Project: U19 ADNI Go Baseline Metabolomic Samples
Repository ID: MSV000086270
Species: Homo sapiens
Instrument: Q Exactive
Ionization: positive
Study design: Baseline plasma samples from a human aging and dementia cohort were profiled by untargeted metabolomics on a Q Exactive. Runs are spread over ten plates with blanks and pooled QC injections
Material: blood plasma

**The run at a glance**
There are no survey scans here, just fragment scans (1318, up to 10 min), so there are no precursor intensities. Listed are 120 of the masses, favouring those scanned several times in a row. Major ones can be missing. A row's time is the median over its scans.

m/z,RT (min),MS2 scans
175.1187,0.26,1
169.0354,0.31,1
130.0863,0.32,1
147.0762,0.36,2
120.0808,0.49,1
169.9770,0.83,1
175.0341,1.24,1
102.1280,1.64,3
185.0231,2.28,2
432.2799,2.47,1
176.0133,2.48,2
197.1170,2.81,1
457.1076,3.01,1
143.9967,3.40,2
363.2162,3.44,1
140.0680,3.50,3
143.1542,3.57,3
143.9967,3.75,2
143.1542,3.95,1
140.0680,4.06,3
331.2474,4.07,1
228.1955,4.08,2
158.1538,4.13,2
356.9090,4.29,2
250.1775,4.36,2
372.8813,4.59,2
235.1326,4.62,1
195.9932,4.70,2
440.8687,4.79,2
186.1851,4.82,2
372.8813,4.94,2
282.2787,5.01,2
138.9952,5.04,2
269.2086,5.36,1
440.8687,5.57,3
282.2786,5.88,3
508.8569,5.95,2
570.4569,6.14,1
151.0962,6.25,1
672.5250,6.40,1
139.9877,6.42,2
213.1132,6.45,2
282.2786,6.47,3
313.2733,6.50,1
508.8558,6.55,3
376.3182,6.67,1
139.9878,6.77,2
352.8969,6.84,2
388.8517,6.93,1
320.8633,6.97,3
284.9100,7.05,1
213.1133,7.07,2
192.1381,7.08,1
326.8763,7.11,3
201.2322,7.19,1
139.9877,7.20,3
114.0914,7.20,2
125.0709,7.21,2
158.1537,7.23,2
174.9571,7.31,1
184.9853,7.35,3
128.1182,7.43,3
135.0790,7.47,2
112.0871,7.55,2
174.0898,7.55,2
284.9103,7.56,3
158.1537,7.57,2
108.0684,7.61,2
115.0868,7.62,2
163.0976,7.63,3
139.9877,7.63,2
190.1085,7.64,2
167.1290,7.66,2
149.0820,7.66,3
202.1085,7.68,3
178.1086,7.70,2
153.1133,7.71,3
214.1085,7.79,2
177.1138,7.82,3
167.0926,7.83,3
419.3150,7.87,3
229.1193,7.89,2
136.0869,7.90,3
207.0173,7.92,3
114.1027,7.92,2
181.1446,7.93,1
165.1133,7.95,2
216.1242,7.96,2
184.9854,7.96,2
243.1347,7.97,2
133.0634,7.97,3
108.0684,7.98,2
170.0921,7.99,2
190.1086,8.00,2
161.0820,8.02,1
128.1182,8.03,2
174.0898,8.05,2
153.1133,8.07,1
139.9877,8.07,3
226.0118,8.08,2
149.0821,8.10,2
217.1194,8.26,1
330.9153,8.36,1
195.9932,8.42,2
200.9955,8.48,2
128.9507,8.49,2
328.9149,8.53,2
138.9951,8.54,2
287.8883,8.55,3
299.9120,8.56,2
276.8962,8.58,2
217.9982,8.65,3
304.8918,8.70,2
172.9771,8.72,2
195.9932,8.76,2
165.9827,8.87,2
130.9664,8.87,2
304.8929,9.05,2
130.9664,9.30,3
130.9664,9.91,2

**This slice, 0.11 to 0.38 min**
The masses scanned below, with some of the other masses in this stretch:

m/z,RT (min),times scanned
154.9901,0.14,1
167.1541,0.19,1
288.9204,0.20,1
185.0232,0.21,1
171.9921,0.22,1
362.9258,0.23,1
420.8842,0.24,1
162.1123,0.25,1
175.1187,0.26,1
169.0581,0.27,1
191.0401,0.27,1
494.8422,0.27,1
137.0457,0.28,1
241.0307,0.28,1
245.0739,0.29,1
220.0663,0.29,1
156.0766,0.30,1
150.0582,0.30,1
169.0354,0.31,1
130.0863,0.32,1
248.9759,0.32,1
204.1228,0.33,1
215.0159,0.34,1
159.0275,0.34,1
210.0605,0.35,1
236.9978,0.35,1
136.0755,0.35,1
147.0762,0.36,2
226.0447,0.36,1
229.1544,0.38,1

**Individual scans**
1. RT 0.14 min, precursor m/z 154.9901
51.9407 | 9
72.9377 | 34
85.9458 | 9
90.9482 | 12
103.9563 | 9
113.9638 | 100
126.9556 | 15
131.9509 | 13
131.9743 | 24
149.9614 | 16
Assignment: Reads as inorganic or metal-containing ion.

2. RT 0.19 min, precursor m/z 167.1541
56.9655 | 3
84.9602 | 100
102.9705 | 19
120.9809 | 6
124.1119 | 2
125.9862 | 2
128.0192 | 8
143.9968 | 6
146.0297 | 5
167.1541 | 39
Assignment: Best ion formula, uncertain: C10H19N2+. The call may need more than this one scan. Some main peaks are unassigned, so the spectrum may be mixed.

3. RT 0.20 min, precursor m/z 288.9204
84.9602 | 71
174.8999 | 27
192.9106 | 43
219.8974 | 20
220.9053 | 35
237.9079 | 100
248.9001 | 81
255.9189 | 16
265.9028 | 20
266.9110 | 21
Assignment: Reads as inorganic or metal-containing ion.

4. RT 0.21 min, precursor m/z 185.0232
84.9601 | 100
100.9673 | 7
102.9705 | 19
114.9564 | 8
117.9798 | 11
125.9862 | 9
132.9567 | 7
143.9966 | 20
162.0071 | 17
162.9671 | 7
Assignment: Probably not a sample metabolite as such: calcium adduct ion, CaC5H9N2O3+.

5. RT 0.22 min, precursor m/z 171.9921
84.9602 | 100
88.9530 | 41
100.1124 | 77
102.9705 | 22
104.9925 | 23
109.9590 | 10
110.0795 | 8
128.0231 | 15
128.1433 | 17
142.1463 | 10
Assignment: Reads as inorganic or metal-containing ion. This scan alone may not settle the call.

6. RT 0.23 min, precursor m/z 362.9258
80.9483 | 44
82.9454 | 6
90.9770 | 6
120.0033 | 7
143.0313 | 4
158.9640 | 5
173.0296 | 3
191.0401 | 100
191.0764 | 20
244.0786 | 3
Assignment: Reads as salt cluster ion. This scan alone may not settle the call.

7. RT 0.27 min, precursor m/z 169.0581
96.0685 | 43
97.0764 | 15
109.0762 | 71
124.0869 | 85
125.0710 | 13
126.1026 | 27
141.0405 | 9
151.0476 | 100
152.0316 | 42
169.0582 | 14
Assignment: Best structure, with high confidence: Glutamine, NC(=O)CCC(N)C(=O)O (C5H10N2O3, [M+Na]+). Likely class: Carboxylic acids and derivatives.
Peaks: 151.0476 = C5H8N2NaO2+ loss of H2O; 152.0316 = C5H7NNaO3+ loss of NH3; 169.0582 = C5H10N2NaO3+ precursor
Chance of each structure for C5H10N2O3 [M+Na]+: Glutamine, NC(=O)CCC(N)C(=O)O, p=0.94; something else, p=0.06

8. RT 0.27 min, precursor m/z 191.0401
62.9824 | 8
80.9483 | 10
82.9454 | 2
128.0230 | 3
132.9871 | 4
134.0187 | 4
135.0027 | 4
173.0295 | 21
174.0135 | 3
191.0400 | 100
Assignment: Comes out with scan 7, and the two masses fit one molecule, C5H10N2O3, as [M+Na]+ there and [M+2Na-H]+ here. From this scan alone: Losses from the precursor: NH3 to 174.0135, H2O to 173.0295.

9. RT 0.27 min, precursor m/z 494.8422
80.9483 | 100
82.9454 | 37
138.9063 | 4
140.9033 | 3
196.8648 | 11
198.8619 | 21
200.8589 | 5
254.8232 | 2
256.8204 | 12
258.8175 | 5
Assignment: Reads as inorganic or metal-containing ion.

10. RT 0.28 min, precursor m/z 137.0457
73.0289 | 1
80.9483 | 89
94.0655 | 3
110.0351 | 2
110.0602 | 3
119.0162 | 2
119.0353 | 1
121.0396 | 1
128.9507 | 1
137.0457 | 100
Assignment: Ion formula C5H5N4O+; adduct and structure open.

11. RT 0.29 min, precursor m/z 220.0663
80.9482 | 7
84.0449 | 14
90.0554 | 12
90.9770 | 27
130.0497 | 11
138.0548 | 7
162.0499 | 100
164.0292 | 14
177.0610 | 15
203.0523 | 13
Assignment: Losses from the precursor: HNCO to 177.0610. Fragments with one fitting formula: 84.0449 C4H6NO+.

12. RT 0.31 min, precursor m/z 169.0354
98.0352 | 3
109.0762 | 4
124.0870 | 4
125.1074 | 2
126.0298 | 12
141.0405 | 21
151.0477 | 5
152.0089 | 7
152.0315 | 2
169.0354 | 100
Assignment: Likely Uric acid, O=c1[nH]c(=O)c2[nH]c(O)nc2[nH]1 (C5H4N4O3, [M+H]+). Likely class: Imidazopyrimidines.
Peaks: 98.0352 = C3H4N3O+ loss of C2HNO2; 126.0298 = C4H4N3O2+ loss of HNCO; 141.0405 = C4H5N4O2+ loss of CO; 169.0354 = C5H5N4O3+ precursor
Chance of each structure for C5H4N4O3 [M+H]+: Uric acid, O=c1[nH]c(=O)c2[nH]c(O)nc2[nH]1, p=0.83; 2,4-dihydro-1H-pyrazolo[4,3-d]pyrimidine-3,5,7-trione, O=c1[nH]c(=O)c2[nH][nH]c(=O)c2[nH]1, p=0.04; something else, p=0.13

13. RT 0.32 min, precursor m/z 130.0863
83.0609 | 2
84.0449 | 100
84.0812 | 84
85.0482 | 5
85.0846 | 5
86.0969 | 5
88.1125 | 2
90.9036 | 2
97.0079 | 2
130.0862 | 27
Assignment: [M+H]+ of C6H11NO2; best candidate, uncertain: Pipecolic acid, O=C(O)C1CCCCN1. Likely class: Carboxylic acids and derivatives.
Peaks: 84.0449 = C4H6NO+ loss of C2H6O; 84.0812 = C5H10N+ loss of CH2O2; 86.0969 = C5H12N+ loss of CO2; 130.0862 = C6H12NO2+ precursor
Chance of each structure for C6H11NO2 [M+H]+: Pipecolic acid, O=C(O)C1CCCCN1, p=0.69; something else, p=0.31

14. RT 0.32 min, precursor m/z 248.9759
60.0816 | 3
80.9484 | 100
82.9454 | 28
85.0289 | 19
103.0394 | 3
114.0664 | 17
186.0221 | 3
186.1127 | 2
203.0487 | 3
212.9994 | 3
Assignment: No annotation.

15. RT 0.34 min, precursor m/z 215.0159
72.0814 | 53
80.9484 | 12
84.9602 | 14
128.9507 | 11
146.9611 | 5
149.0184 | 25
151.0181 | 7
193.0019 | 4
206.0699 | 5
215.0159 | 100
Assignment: Best ion formula, uncertain: C6H8NaO7+. This scan alone may not settle the call. Some main peaks are unassigned, so the spectrum may be mixed.

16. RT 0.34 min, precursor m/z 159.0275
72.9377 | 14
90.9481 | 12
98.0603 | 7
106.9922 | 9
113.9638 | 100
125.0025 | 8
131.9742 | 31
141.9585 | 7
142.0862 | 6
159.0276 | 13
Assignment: Reads as inorganic or metal-containing ion. This scan alone may not settle the call.

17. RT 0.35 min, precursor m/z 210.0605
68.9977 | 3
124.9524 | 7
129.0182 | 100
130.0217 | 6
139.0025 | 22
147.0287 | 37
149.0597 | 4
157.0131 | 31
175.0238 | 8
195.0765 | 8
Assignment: Putatively Citric acid (C6H8O7, [M+NH4]+): O=C(O)CC(O)(CC(=O)O)C(=O)O.
Peaks: 68.9977 = C3HO2+; 129.0182 = C5H5O4+; 147.0287 = C5H7O5+ loss of CH5NO2; 157.0131 = C6H5O5+ loss of 2 H2O + NH3; 175.0238 = C6H7O6+ loss of H2O + NH3

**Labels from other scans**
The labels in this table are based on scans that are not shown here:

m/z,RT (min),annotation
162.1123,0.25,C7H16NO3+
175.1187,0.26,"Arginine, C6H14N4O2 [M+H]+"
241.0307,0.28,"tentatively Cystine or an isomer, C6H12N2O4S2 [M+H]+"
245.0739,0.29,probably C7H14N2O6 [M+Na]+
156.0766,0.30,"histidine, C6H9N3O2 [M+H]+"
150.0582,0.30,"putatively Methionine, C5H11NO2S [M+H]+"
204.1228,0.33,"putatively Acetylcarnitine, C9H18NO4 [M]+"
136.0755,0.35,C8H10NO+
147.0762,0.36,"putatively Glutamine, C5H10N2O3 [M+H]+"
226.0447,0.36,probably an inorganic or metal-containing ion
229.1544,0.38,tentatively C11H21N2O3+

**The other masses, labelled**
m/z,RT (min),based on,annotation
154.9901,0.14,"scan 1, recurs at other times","probably an inorganic or metal-containing ion (perhaps background, or a peak's tail)"
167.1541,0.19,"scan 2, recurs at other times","tentatively C10H19N2+ (the spectrum may be mixed) (perhaps background, or a peak's tail)"
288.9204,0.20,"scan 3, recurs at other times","probably an inorganic or metal-containing ion (perhaps background, or a peak's tail)"
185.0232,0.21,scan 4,probably a calcium adduct ion
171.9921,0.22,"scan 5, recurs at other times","probably an inorganic or metal-containing ion (perhaps background, or a peak's tail)"
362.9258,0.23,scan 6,probably a salt cluster ion
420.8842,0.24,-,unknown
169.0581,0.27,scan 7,"Glutamine, C5H10N2O3 [M+Na]+"
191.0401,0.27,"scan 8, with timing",probably [M+2Na-H]+ of the molecule that gives 169.0581 (Glutamine)
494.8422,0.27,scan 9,probably an inorganic or metal-containing ion
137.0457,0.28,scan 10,probably C5H5N4O+
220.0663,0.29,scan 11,unknown
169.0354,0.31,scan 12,"likely Uric acid, C5H4N4O3 [M+H]+"
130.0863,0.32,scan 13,"tentatively Pipecolic acid, C6H11NO2 [M+H]+"
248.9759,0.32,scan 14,unknown
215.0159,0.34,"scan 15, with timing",probably [M+Na]+ of the molecule that gives 210.0605 (putatively Citric acid)
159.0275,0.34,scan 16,probably an inorganic or metal-containing ion
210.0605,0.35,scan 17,"putatively Citric acid, C6H8O7 [M+NH4]+"
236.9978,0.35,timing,probably [M+2Na-H]+ of the molecule that gives 210.0605 (putatively Citric acid)

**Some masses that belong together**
- At 0.27 min, 2 masses probably come from one molecule, Glutamine (C5H10N2O3): 169.0581 [M+Na]+ and 191.0401 [M+2Na-H]+.
- At 0.35 min, 3 masses probably come from one molecule, putatively Citric acid (C6H8O7): 210.0605 [M+NH4]+, 215.0159 [M+Na]+ and 236.9978 [M+2Na-H]+.